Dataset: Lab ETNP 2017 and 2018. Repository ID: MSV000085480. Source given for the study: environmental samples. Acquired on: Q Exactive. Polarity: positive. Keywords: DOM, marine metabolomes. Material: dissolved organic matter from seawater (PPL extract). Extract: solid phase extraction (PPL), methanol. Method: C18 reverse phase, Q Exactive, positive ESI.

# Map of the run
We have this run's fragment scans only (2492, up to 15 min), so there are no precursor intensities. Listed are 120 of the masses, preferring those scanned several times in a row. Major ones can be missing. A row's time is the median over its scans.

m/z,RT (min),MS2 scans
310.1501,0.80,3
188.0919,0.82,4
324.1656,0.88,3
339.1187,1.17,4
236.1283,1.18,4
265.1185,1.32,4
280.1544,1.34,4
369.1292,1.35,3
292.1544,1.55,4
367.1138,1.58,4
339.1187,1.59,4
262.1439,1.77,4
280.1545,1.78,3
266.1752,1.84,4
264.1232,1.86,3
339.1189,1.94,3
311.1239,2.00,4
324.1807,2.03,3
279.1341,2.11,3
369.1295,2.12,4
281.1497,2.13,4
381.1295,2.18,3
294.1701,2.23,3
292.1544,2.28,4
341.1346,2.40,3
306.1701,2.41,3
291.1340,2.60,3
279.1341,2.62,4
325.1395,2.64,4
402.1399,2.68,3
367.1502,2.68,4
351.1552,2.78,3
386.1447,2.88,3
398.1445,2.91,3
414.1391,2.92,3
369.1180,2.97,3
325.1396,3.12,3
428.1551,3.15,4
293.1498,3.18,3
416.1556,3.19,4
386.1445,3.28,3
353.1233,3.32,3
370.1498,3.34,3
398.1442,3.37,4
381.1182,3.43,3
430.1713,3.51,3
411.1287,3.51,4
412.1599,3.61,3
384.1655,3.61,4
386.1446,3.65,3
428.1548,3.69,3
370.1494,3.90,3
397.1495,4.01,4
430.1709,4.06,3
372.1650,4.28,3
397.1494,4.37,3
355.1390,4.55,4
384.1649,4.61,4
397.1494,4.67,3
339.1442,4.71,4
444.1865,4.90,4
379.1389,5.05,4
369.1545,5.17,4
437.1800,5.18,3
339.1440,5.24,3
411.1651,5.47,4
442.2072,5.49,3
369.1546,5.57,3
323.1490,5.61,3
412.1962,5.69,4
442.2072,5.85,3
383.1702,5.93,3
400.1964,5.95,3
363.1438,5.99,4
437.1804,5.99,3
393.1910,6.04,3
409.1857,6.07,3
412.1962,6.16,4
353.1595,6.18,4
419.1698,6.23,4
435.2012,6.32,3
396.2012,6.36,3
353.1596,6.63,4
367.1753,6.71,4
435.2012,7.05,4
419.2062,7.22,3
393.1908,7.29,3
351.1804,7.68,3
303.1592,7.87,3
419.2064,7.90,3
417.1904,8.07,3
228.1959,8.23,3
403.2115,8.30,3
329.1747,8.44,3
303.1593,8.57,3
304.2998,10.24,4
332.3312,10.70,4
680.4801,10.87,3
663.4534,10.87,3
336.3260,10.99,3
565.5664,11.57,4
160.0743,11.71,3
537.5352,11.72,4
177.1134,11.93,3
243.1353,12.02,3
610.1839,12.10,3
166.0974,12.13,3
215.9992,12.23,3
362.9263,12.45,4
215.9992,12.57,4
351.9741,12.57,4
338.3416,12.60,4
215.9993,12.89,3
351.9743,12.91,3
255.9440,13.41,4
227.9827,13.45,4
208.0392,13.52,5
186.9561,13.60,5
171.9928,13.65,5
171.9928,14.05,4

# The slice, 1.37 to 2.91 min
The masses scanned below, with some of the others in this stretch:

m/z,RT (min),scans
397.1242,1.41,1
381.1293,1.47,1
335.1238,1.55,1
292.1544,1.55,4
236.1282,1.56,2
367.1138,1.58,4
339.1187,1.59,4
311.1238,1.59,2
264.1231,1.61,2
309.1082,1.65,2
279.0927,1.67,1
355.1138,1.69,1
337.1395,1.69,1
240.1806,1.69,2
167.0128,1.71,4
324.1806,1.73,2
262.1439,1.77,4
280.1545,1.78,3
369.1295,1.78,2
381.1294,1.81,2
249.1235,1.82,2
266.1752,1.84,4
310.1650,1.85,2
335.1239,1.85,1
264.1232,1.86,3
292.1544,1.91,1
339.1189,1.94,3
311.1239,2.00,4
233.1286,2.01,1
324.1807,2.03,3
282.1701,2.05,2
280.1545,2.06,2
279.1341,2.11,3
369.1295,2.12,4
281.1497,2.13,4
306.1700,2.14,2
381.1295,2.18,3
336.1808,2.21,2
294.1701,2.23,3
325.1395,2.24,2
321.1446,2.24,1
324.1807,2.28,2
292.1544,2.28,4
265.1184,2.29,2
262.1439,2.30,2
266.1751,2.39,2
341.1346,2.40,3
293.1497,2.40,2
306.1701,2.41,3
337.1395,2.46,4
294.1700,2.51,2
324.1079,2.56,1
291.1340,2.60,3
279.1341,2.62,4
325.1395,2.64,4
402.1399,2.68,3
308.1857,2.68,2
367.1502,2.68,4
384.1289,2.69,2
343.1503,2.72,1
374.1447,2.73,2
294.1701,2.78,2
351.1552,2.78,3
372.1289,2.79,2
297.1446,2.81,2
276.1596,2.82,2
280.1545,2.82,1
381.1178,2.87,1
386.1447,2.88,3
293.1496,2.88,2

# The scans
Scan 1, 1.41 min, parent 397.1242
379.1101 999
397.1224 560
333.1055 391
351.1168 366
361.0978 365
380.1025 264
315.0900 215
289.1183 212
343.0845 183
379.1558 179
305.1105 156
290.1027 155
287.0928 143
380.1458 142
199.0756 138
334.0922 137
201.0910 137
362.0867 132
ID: Best ion formula, uncertain: C17H21N2O9+. A better scan would help confirm this.

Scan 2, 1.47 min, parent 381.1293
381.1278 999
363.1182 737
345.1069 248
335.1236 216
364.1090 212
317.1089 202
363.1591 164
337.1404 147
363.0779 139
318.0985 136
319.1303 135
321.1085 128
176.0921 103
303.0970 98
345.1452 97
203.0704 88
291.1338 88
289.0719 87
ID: Best ion formula, uncertain: C17H21N2O8+. (p = 0.90).
Peak formulas, by exact mass: 381.1278: C17H21N2O8+ (precursor); 363.1182: C17H19N2O7+; 337.1404: C16H21N2O6+; 335.1236: C16H19N2O6+; 321.1085: C15H17N2O6+; 303.0970: C15H15N2O5+; 291.1338: C15H19N2O4+; 203.0704: C12H11O3+; 176.0921: C7H14NO4+

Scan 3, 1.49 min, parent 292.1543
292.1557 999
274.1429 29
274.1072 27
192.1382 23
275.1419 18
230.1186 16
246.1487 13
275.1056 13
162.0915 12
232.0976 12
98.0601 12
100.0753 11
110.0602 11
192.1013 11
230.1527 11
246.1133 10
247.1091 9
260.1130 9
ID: The ion is C16H22NO4+. (p = 0.97).
Peak formulas, by exact mass: 292.1557: C16H22NO4+ (precursor); 246.1487: C15H20NO2+; 246.1133: C14H16NO3+; 232.0976: C13H14NO3+; 230.1186: C14H16NO2+; 192.1382: C12H18NO+; 192.1013: C11H14NO2+; 162.0915: C10H12NO+; 110.0602: C6H8NO+; 100.0753: C5H10NO+; 98.0601: C5H8NO+

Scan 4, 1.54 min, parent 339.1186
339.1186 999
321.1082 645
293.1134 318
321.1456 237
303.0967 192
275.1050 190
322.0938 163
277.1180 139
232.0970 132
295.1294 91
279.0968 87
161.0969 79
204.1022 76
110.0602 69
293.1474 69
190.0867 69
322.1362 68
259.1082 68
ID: Ion C15H19N2O7+, likely [M+H]+ of C15H18N2O7; structure open. (p = 0.86).
Peak formulas, by exact mass: 339.1186: C15H19N2O7+ (precursor); 321.1082: C15H17N2O6+; 303.0967: C15H15N2O5+; 295.1294: C14H19N2O5+; 293.1134: C14H17N2O5+; 279.0968: C13H15N2O5+; 277.1180: C14H17N2O4+; 259.1082: C14H15N2O3+; 232.0970: C13H14NO3+; 204.1022: C12H14NO2+; 190.0867: C11H12NO2+; 161.0969: C11H13O+; 110.0602: C6H8NO+

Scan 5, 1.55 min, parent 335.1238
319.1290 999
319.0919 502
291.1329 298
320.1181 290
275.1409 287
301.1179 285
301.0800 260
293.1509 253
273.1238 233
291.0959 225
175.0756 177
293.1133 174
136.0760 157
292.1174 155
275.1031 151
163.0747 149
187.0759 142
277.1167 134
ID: Reads as metal adduct ion. (p = 0.50)

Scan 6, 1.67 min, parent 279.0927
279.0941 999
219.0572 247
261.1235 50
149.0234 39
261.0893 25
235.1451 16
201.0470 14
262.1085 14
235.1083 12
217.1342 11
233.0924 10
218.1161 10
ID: Best ion formula, uncertain: C18H16OP+.

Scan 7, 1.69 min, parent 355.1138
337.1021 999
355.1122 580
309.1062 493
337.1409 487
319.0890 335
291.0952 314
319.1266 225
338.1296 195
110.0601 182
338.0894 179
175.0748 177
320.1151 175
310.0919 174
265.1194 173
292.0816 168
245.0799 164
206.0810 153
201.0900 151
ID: Best ion formula, uncertain: C15H19N2O8+. A better scan would help confirm this.

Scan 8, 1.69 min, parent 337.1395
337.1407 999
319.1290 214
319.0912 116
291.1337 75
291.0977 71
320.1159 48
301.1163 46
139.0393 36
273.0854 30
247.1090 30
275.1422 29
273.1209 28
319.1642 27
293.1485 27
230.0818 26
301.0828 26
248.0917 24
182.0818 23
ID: Best ion formula, uncertain: C16H21N2O6+. (p = 0.85).
Peak formulas, by exact mass: 337.1407: C16H21N2O6+ (precursor); 319.1290: C16H19N2O5+; 291.1337: C15H19N2O4+; 291.0977: C14H15N2O5+; 273.1209: C12H19NO6+•; 248.0917: C13H14NO4+; 230.0818: C13H12NO3+; 182.0818: C9H12NO3+; 139.0393: C7H7O3+

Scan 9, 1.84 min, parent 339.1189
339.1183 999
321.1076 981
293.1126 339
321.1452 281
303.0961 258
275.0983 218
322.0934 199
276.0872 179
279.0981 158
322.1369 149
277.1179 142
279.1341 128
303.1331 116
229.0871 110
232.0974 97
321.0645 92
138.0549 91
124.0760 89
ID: Ion C15H19N2O7+, likely [M+H]+ of C15H18N2O7; structure open. (p = 0.85).
Peak formulas, by exact mass: 339.1183: C15H19N2O7+ (precursor); 321.1076: C15H17N2O6+; 293.1126: C14H17N2O5+; 279.0981: C13H15N2O5+; 277.1179: C14H17N2O4+; 276.0872: C14H14NO5+; 232.0974: C13H14NO3+; 138.0549: C7H8NO2+; 124.0760: C7H10NO+

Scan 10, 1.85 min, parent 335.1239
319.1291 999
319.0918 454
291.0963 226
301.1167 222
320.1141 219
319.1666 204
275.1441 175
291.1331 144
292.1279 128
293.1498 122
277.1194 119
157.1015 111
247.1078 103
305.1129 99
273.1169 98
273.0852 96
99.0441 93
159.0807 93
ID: Reads as metal adduct ion. (p = 0.51)

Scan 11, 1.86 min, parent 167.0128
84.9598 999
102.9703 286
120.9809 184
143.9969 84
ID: Reads as inorganic or metal-containing ion. (p = 0.80)

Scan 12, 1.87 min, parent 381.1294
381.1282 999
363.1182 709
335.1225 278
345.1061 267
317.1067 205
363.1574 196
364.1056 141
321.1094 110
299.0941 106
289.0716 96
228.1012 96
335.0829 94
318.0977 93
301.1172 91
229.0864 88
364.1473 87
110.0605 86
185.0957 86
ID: The ion is C17H21N2O8+. A better scan would help confirm this.

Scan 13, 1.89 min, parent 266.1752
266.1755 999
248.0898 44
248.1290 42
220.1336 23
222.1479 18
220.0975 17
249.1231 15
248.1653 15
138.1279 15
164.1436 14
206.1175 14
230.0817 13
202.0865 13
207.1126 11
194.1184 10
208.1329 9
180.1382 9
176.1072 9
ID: The ion is C15H24NO3+. A better scan would help confirm this.

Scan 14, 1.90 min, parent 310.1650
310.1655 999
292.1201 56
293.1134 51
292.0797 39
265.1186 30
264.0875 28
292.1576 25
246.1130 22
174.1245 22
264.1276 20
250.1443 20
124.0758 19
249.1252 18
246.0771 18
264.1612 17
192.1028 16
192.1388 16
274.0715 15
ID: Best ion formula, uncertain: C16H24NO5+.

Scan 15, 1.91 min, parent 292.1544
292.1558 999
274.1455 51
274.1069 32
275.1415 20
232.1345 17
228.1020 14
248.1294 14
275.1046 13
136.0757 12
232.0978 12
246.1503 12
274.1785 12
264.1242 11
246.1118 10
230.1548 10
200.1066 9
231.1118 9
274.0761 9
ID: The ion is C16H22NO4+.

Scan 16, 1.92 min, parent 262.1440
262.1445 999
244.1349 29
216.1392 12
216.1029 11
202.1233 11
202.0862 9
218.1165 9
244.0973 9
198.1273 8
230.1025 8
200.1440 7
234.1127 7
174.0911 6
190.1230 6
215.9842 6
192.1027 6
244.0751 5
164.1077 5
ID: The ion is C15H20NO3+. (p = 1.00).
Peak formulas, by exact mass: 262.1445: C15H20NO3+ (precursor); 234.1127: C13H16NO3+; 216.1392: C14H18NO+; 216.1029: C13H14NO2+; 202.1233: C13H16NO+; 202.0862: C12H12NO2+; 200.1440: C14H18N+; 198.1273: C14H16N+; 192.1027: C11H14NO2+; 190.1230: C12H16NO+; 174.0911: C11H12NO+; 164.1077: C10H14NO+

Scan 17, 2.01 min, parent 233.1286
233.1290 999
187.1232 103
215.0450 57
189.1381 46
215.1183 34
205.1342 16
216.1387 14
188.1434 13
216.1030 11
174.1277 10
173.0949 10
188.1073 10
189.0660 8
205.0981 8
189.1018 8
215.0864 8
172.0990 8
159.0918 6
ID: Ion C13H17N2O2+, likely [M+H]+ of C13H16N2O2; structure open. (p = 0.86).
Peak formulas, by exact mass: 233.1290: C13H17N2O2+ (precursor); 216.1030: C13H14NO2+; 215.1183: C13H15N2O+; 205.1342: C12H17N2O+; 205.0981: C11H13N2O2+; 189.1381: C12H17N2+; 189.1018: C11H13N2O+; 189.0660: C10H9N2O2+; 188.1073: C12H14NO+; 187.1232: C12H15N2+; 174.1277: C12H16N+; 159.0918: C10H11N2+

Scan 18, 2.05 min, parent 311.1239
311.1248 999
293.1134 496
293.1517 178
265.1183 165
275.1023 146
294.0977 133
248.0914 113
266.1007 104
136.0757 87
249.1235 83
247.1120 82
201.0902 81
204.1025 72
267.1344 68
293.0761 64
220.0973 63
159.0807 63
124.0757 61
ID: Ion C14H19N2O6+, likely [M+H]+ of C14H18N2O6; structure open. (p = 0.85).
Peak formulas, by exact mass: 311.1248: C14H19N2O6+ (precursor); 294.0977: C14H16NO6+; 293.1134: C14H17N2O5+; 275.1023: C14H15N2O4+; 267.1344: C13H19N2O4+; 265.1183: C13H17N2O4+; 249.1235: C13H17N2O3+; 248.0914: C13H14NO4+; 220.0973: C12H14NO3+; 204.1025: C12H14NO2+; 201.0902: C13H13O2+; 159.0807: C11H11O+; 136.0757: C8H10NO+; 124.0757: C7H10NO+

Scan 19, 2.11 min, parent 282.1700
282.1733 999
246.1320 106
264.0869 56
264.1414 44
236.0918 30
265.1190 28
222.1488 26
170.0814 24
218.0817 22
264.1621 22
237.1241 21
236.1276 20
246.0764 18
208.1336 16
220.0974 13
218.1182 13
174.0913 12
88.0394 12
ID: Losses from the precursor: C2H6O to 236.1276, C2H4O2 to 222.1488. Low-mass fragments fit 170.0814 C8H12NO3+, 88.0394 C3H6NO2+. Formula: undetermined. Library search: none.

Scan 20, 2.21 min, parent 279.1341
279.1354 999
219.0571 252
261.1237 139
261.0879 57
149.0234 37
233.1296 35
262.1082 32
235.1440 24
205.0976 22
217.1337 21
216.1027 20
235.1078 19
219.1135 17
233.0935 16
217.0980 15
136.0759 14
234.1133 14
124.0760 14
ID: The ion is C14H19N2O4+. A better scan would help confirm this.

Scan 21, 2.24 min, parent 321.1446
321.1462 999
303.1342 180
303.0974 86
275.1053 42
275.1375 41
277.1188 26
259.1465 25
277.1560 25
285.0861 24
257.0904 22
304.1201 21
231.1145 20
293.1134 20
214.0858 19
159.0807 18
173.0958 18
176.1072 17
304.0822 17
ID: The ion is C16H21N2O5+.

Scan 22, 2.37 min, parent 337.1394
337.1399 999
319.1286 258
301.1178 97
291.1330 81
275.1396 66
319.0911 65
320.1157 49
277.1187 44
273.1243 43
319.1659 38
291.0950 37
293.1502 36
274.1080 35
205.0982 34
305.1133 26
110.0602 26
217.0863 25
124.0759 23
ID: Best ion formula, uncertain: C16H21N2O6+. (p = 0.85).
Peak formulas, by exact mass: 337.1399: C16H21N2O6+ (precursor); 319.1286: C16H19N2O5+; 305.1133: C15H17N2O5+; 301.1178: C16H17N2O4+; 293.1502: C15H21N2O4+; 277.1187: C14H17N2O4+; 275.1396: C15H19N2O3+; 274.1080: C15H16NO4+; 273.1243: C15H17N2O3+; 217.0863: C13H13O3+; 205.0982: C11H13N2O2+; 124.0759: C7H10NO+; 110.0602: C6H8NO+

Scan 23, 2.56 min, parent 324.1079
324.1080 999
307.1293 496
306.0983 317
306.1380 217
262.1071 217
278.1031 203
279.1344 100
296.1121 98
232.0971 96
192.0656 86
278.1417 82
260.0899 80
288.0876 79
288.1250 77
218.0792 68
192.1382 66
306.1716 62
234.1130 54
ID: The ion is C15H18NO7+. (p = 0.91).
Peak formulas, by exact mass: 324.1080: C15H18NO7+ (precursor); 306.0983: C15H16NO6+; 296.1121: C14H18NO6+; 288.0876: C15H14NO5+; 278.1031: C14H16NO5+; 262.1071: C14H16NO4+; 260.0899: C11H16O7+•; 234.1130: C13H16NO3+; 232.0971: C13H14NO3+; 192.1382: C12H18NO+; 192.0656: C10H10NO3+

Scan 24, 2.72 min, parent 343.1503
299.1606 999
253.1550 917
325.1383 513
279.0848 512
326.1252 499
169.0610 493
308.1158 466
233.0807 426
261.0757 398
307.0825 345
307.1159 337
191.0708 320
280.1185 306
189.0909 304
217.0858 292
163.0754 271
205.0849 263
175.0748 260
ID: Losses from the precursor: CO2 to 299.1606. Low-mass fragments fit 169.0610 C7H9N2O3+. Formula: undetermined. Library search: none.

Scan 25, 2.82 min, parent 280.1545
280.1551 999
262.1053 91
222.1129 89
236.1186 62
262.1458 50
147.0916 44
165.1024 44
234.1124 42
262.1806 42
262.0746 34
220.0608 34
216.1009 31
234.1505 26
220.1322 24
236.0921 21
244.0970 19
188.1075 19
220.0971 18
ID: The ion is C15H22NO4+.

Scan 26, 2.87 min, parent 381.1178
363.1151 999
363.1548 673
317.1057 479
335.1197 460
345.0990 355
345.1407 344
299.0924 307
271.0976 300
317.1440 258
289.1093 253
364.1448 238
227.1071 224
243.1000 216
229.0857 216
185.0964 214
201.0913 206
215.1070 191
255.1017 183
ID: Best ion formula, uncertain: C18H21O9+. May be an in-source fragment.

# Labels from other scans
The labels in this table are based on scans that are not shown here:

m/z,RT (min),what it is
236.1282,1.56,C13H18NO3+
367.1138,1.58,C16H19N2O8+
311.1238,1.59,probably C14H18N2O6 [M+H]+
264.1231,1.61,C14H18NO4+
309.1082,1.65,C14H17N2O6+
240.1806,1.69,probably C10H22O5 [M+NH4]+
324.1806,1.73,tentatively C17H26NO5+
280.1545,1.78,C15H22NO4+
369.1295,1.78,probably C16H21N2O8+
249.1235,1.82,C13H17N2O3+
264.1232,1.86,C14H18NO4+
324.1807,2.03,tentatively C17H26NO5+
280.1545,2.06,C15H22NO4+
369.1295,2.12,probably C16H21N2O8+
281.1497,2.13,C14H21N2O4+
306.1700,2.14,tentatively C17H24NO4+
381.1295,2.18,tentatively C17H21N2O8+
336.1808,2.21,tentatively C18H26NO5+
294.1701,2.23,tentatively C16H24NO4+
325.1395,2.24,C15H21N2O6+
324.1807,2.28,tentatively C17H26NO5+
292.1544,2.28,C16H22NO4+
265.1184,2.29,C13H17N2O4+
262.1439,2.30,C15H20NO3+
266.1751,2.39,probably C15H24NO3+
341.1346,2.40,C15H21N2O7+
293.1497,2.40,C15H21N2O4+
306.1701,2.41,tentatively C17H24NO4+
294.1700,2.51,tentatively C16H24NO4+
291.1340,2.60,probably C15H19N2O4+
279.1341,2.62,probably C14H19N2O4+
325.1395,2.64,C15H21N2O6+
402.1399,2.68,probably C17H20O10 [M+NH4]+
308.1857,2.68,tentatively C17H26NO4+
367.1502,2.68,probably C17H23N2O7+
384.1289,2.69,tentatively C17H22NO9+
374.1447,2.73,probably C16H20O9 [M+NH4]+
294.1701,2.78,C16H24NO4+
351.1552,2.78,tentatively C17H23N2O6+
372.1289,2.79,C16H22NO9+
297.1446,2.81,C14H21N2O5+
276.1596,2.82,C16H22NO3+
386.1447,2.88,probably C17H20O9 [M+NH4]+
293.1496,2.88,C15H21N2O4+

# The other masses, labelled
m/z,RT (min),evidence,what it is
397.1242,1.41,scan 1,tentatively C17H21N2O9+
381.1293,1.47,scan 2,tentatively C17H21N2O8+
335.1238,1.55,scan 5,probably a metal adduct ion
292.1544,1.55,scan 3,C16H22NO4+
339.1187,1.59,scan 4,probably C15H18N2O7 [M+H]+
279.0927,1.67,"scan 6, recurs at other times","tentatively C18H16OP+ (perhaps background, or a peak's tail)"
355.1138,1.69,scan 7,tentatively C15H19N2O8+
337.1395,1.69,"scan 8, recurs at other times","tentatively C16H21N2O6+ (perhaps background, or a peak's tail)"
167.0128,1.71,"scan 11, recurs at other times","probably an inorganic or metal-containing ion (perhaps background, or a peak's tail)"
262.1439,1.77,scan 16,C15H20NO3+
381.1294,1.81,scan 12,probably C17H21N2O8+
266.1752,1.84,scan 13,probably C15H24NO3+
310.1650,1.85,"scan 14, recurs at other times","tentatively C16H24NO5+ (perhaps background, or a peak's tail)"
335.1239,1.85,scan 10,probably a metal adduct ion
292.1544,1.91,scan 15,probably C16H22NO4+
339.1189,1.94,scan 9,probably C15H18N2O7 [M+H]+
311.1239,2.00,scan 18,probably C14H18N2O6 [M+H]+
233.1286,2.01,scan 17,probably C13H16N2O2 [M+H]+
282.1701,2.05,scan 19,unknown
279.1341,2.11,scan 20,probably C14H19N2O4+
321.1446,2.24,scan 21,probably C16H21N2O5+
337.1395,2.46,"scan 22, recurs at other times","tentatively C16H21N2O6+ (perhaps background, or a peak's tail)"
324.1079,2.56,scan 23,C15H18NO7+
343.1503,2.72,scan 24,unknown
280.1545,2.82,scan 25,probably C15H22NO4+
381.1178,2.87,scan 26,tentatively C18H21O9+